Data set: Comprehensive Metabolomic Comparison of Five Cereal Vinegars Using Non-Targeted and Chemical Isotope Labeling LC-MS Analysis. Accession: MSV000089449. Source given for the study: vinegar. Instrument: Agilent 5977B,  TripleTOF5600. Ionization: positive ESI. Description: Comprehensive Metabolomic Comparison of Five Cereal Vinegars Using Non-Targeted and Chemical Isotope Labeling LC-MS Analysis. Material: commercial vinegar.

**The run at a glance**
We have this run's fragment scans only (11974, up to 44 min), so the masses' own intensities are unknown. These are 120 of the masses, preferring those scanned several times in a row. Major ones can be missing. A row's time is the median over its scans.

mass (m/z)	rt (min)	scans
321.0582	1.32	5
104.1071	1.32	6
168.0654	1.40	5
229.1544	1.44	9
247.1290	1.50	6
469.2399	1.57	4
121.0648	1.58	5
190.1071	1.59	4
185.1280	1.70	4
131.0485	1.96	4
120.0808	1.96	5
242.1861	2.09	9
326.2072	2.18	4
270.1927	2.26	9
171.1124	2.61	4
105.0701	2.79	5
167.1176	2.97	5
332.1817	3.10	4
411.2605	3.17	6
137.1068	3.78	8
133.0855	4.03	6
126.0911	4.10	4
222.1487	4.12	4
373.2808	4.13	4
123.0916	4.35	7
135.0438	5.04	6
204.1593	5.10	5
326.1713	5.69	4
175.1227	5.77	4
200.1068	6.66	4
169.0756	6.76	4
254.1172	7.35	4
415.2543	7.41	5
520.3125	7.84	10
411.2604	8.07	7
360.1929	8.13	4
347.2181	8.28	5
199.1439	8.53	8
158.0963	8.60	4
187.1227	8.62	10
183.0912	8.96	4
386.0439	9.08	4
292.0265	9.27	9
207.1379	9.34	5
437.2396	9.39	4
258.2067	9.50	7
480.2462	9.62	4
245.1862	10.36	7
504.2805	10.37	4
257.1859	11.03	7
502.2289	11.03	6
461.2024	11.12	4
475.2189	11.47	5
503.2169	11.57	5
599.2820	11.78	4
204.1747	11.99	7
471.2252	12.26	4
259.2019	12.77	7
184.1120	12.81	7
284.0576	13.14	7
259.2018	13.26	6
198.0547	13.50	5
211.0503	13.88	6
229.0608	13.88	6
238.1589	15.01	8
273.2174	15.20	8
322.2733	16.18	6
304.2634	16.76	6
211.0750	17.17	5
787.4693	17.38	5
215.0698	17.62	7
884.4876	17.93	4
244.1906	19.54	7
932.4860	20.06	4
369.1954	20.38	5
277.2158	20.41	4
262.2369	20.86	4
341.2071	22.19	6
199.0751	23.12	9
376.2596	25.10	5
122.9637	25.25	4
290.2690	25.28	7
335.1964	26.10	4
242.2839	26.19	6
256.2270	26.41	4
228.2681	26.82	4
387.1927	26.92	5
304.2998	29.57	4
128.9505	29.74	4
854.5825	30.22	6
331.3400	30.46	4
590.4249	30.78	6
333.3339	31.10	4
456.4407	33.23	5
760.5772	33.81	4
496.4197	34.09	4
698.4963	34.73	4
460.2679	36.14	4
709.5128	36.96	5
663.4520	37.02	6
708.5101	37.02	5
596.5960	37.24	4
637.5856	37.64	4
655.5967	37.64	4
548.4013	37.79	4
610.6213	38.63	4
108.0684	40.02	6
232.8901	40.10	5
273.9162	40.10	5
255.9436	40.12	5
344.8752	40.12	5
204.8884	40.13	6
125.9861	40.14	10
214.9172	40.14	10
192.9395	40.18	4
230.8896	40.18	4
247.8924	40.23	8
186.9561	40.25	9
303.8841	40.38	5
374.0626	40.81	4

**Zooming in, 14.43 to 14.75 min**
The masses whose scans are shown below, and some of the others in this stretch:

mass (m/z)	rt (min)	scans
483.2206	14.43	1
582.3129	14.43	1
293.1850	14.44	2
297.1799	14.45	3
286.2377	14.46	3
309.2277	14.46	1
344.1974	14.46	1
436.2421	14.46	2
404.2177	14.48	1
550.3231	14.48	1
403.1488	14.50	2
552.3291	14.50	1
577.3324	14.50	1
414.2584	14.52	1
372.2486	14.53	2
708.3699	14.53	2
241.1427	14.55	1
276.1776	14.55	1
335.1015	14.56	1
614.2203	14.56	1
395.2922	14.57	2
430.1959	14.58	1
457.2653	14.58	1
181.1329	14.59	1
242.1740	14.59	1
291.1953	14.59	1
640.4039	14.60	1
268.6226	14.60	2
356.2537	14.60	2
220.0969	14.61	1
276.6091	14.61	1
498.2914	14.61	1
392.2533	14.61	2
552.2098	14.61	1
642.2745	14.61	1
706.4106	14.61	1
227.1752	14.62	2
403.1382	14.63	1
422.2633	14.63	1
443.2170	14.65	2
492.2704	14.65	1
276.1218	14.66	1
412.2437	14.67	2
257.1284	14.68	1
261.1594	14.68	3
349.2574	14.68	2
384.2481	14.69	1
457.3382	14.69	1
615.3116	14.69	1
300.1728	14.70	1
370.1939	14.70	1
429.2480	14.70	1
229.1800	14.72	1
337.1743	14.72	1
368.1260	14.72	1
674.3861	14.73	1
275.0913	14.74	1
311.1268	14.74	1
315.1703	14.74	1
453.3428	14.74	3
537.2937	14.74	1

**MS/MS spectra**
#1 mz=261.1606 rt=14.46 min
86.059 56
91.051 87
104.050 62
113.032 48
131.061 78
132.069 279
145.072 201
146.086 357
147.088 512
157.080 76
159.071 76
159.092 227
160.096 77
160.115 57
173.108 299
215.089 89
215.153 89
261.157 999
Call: Small ions: 173.108 C11H13N2+, 104.050 C7H6N+, 86.059 C4H8NO+. No formula scored well. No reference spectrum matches.

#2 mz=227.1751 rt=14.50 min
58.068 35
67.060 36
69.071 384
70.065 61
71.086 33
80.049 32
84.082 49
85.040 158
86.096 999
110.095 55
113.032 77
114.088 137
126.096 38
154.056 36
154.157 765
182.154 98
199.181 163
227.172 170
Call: Ion formula probably C12H23N2O2+. This spectrum alone may not be enough to confirm it. Estimated probability 0.58.
Possible structures for C12H22N2O2 [M+H]+ (probability): Cyclo(L-leucyl-leucyl), CC(C)CC1NC(=O)C(CC(C)C)NC1=O (28%); none of these (72%)
Fragment ions: 199.181 C11H23N2O+; 182.154 C11H20NO+; 86.096 C5H12N+; 85.040 C3H5N2O+; 84.082 C5H10N+; 70.065 C4H8N+

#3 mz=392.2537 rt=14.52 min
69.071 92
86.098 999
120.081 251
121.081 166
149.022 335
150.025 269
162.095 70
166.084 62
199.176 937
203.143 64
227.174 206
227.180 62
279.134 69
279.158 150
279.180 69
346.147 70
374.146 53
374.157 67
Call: Ion formula C21H34N3O4+; adduct and structure open. A better scan would help confirm this. Some main peaks are unassigned, so the spectrum may be mixed.

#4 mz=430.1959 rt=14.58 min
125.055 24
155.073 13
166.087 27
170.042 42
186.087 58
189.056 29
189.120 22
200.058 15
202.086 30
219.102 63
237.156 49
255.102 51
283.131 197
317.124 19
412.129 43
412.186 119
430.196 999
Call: Losses from the precursor: H2O to 412.186. Ranked ion formulas (unconfirmed): C22H28N3O6+ 0.77. If right, neutral C22H27N3O6, [M+H]+. If C22H28N3O6+: assigned product ions: 412.186 C22H26N3O5+, 283.131 C13H19N2O5+, 255.102 C16H15O3+, 219.102 C13H15O3+, 202.086 C12H12NO2+, 189.056 C11H9O3+, 186.087 C7H12N3O3+, 166.087 C9H12NO2+, 125.055 C2H9N2O4+. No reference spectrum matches.

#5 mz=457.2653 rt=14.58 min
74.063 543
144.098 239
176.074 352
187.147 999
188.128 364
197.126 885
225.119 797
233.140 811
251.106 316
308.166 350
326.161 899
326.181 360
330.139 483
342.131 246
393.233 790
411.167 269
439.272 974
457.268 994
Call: Ion formula probably C21H37N4O7+. Estimated probability 0.57.
Fragment ions: 457.268 precursor; 393.233 C16H33N4O7+; 342.131 C14H20N3O7+; 326.161 C16H24NO6+; 308.166 C20H22NO2+; 225.119 C6H17N4O5+; 188.128 C9H18NO3+; 187.147 C14H19+

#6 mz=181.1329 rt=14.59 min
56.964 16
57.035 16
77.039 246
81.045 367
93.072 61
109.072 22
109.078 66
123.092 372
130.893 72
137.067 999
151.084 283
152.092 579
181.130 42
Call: Ion formula probably C10H17N2O+. This spectrum alone may not be enough to confirm it. Some main peaks are unassigned, so the spectrum may be mixed.

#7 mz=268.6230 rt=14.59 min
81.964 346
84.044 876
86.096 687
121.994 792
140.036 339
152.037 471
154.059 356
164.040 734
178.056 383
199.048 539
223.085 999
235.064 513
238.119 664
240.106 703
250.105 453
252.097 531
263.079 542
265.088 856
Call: No formula scored well. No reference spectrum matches.

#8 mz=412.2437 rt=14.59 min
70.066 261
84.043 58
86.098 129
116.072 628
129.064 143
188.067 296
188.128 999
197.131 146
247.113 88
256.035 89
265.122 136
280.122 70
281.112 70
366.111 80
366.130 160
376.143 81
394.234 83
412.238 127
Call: Small ions: 70.066 C4H8N+. Commonly read as 70.066 (proline immonium), though other structures fit. No formula scored well. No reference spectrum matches.

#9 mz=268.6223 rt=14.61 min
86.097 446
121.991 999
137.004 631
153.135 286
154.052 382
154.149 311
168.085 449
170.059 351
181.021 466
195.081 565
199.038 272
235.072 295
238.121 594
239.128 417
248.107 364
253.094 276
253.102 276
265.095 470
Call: No formula scored well. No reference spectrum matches.

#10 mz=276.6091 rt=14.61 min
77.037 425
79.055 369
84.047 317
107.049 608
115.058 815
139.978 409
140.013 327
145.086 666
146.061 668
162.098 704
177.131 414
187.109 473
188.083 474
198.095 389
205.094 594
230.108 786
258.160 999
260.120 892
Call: No formula scored well. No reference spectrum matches.

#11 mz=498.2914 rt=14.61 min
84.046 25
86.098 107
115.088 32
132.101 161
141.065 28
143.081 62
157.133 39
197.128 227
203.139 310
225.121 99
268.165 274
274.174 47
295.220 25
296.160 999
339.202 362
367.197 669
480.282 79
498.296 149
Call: C23H40N5O7+; most likely C23H39N5O7 as [M+H]+. No structure assigned. Estimated probability 0.93. Likely class: Polypeptides.
Fragment ions: 498.296 precursor; 480.282 C23H38N5O6+; 367.197 C17H27N4O5+; 339.202 C16H27N4O4+; 296.160 C14H22N3O4+; 268.165 C13H22N3O3+; 203.139 C9H19N2O3+; 197.128 C10H17N2O2+; 143.081 C6H11N2O2+; 86.098 C5H12N+

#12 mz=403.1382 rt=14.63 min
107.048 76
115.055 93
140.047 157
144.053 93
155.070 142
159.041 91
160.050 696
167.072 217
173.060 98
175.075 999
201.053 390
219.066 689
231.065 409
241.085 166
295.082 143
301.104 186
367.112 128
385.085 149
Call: C21H23O8+; most likely C21H22O8 as [M+H]+. No structure assigned. Estimated probability 0.93.
Fragment ions: 295.082 C14H15O7+; 241.085 C15H13O3+; 231.065 C13H11O4+; 219.066 C12H11O4+; 175.075 C11H11O2+; 173.060 C11H9O2+; 167.072 C9H11O3+; 155.070 C8H11O3+; 140.047 C7H8O3+•; 115.055 C9H7+

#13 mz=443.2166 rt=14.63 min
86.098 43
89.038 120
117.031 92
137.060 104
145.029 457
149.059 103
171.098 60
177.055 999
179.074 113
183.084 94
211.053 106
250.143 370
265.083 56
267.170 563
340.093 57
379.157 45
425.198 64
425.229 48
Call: No formula scored well. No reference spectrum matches. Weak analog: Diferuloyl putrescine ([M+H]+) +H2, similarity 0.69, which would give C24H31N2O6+.

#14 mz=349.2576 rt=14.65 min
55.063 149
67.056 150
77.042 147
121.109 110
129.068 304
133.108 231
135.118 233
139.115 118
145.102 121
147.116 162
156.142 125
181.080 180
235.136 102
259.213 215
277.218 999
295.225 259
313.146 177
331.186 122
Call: C18H37O6+; most likely C18H36O6 as [M+H]+. No structure assigned.

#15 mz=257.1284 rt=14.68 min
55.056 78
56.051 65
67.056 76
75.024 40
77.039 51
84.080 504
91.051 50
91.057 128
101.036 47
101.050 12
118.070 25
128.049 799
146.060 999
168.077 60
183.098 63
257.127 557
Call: Ion formula C15H17N2O2+; adduct and structure open. Estimated probability 1.00.
Fragment ions: 257.127 precursor; 146.060 C9H8NO+; 128.049 C9H6N+; 91.051 C2H7N2O2+; 84.080 C5H10N+; 77.039 C6H5+; 56.051 C3H6N+

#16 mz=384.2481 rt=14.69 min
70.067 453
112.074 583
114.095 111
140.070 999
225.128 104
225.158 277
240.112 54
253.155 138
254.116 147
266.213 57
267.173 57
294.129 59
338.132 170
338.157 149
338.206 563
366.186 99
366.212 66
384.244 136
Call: C19H34N3O5+; most likely C19H33N3O5 as [M+H]+. No structure assigned. Estimated probability 0.77.
Possible structures for C19H33N3O5 [M+H]+ (probability): CCC(C)C(NC(=O)C(NC(=O)C1CCCN1C(C)=O)C(C)CC)C(=O)O (in silico) (5%); CCC(C)C(NC(=O)C(CC(C)C)NC(=O)C1CCCN1C(C)=O)C(=O)O (in silico) (4%); CC(=O)N1CCCC1C(=O)NC(CC(C)C)C(=O)NC(CC(C)C)C(=O)O (in silico) (3%); none of these (88%)
Fragment ions: 338.206 C17H28N3O4+; 266.213 C16H28NO2+; 254.116 C13H18O5+•; 253.155 C13H21N2O3+; 225.128 C16H17O+; 140.070 C7H10NO2+

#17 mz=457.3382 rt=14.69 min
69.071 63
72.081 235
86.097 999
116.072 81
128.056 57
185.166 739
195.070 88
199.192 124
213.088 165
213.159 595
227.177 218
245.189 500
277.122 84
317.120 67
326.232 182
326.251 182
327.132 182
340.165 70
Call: C23H45N4O5+; most likely C23H44N4O5 as [M+H]+. No structure assigned. Estimated probability 0.95.
Fragment ions: 326.251 C22H32NO+; 326.232 C18H32NO4+; 245.189 C17H25O+; 213.159 C11H21N2O2+; 213.088 C9H13N2O4+; 199.192 C10H23N4+; 185.166 C10H21N2O+; 116.072 C5H10NO2+; 86.097 C5H12N+; 72.081 C4H10N+; 69.071 C5H9+

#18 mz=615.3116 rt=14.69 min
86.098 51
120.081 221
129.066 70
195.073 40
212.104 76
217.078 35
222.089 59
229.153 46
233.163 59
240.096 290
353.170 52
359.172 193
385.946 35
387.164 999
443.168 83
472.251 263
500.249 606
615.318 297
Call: C30H43N6O8+; most likely C30H42N6O8 as [M+H]+. No structure assigned. Estimated probability 0.94. Likely class: Polypeptides.
Fragment ions: 615.318 precursor; 500.249 C25H34N5O6+; 472.251 C21H36N4O8+•; 387.164 C14H23N6O7+; 353.170 C17H25N2O6+; 212.104 C9H14N3O3+; 129.066 C5H9N2O2+; 120.081 C8H10N+

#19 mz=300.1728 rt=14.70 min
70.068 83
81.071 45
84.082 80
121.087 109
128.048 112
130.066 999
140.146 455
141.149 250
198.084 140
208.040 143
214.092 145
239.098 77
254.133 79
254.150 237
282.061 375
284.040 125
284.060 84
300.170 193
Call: Small ions: 130.066 C9H8N+. Commonly read as 130.066 (indole methylene), though other structures fit. No formula scored well. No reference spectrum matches.

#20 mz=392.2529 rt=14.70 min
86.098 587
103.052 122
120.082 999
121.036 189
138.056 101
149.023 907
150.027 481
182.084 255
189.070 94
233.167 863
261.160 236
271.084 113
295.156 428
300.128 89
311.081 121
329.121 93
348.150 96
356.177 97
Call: C21H34N3O4+; most likely C21H33N3O4 as [M+H]+. No structure assigned. Estimated probability 0.98.
Possible structures for C21H33N3O4 [M+H]+ (probability): Phe-Ile-Leu, CCC(C)C(NC(=O)C(N)Cc1ccccc1)C(=O)NC(CC(C)C)C(=O)O (4%); Phe-Leu-Ile, CCC(C)C(NC(=O)C(CC(C)C)NC(=O)C(N)Cc1ccccc1)C(=O)O (4%); Leu-Phe-Leu, CC(C)CC(N)C(=O)NC(Cc1ccccc1)C(=O)NC(CC(C)C)C(=O)O (4%); Phe-Leu-Leu, CC(C)CC(NC(=O)C(CC(C)C)NC(=O)C(N)Cc1ccccc1)C(=O)O (3%); Ile-Phe-Leu, CCC(C)C(N)C(=O)NC(Cc1ccccc1)C(=O)NC(CC(C)C)C(=O)O (3%); none of these (82%)
Fragment ions: 295.156 C19H21NO2+•; 261.160 C15H21N2O2+; 233.167 C14H21N2O+; 189.070 C15H9+; 182.084 C12H10N2+•; 149.023 C8H5O3+; 138.056 C7H8NO2+; 86.098 C5H12N+

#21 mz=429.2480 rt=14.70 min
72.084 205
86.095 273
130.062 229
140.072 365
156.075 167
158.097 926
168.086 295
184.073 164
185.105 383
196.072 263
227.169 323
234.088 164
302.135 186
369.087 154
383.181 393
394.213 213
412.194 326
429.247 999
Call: Losses from the precursor: H2O + NH3 to 394.213. Small ions: 158.097 C11H12N+. No formula scored well. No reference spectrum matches.

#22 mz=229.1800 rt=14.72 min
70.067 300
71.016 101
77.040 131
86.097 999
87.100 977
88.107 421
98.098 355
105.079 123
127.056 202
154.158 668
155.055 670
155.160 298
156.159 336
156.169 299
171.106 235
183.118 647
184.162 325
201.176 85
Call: Small ions: 154.158 C10H20N+. No formula scored well. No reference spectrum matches.

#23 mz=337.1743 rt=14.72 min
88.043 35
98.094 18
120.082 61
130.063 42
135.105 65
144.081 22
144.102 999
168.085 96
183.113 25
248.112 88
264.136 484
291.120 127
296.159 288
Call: Ion formula probably C17H25N2O5+. Estimated probability 0.68.
Fragment ions: 264.136 C15H20O4+•; 144.102 C7H14NO2+; 120.082 C8H10N+

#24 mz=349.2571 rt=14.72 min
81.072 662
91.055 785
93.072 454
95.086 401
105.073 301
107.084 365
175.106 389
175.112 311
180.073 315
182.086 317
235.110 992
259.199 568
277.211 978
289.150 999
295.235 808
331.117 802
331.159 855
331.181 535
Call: Ion formula probably C18H37O6+. A better scan would help confirm this. Some main peaks are unassigned, so the spectrum may be mixed.

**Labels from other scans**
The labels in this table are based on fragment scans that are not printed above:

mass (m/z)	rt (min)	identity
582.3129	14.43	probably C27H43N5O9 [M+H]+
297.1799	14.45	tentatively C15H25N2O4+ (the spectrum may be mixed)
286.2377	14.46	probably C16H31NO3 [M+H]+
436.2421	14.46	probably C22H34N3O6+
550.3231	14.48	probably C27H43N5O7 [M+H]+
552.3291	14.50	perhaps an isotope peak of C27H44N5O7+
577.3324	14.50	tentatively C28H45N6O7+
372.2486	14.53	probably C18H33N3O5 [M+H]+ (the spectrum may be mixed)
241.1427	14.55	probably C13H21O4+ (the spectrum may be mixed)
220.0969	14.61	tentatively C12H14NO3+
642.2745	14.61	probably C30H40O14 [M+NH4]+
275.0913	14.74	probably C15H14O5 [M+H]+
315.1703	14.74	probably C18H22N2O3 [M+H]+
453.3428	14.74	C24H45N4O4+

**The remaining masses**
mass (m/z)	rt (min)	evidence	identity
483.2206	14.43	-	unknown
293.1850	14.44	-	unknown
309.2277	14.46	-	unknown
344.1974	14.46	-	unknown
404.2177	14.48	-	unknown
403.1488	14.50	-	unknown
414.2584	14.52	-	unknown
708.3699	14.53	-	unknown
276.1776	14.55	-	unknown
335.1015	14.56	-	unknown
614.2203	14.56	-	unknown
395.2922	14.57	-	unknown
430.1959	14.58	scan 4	unknown
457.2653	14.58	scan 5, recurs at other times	tentatively C21H37N4O7+ (perhaps background, or a peak's tail)
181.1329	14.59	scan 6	tentatively C10H17N2O+ (the spectrum may be mixed)
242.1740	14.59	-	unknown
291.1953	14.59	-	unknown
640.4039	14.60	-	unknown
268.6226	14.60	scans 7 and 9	unknown
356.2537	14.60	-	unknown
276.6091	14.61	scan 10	unknown
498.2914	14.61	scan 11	probably C23H39N5O7 [M+H]+
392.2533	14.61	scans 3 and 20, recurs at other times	probably C21H33N3O4 [M+H]+ (perhaps background, or a peak's tail)
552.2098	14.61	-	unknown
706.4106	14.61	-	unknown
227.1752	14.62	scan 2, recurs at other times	tentatively C12H23N2O2+ (perhaps background, or a peak's tail)
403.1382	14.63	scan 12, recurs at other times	probably C21H22O8 [M+H]+ (perhaps background, or a peak's tail)
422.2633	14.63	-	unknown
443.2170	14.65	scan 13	unknown
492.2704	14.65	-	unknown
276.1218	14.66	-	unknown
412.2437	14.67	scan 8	unknown
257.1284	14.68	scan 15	C15H17N2O2+
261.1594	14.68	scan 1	unknown
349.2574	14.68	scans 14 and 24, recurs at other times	probably C18H36O6 [M+H]+ (perhaps background, or a peak's tail)
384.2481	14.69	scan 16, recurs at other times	probably C19H33N3O5 [M+H]+ (perhaps background, or a peak's tail)
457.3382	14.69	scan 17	probably C23H44N4O5 [M+H]+
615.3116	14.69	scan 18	probably C30H42N6O8 [M+H]+
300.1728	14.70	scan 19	unknown
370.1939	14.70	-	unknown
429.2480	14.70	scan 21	unknown
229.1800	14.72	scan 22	unknown
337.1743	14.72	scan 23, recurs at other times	tentatively C17H25N2O5+ (perhaps background, or a peak's tail)
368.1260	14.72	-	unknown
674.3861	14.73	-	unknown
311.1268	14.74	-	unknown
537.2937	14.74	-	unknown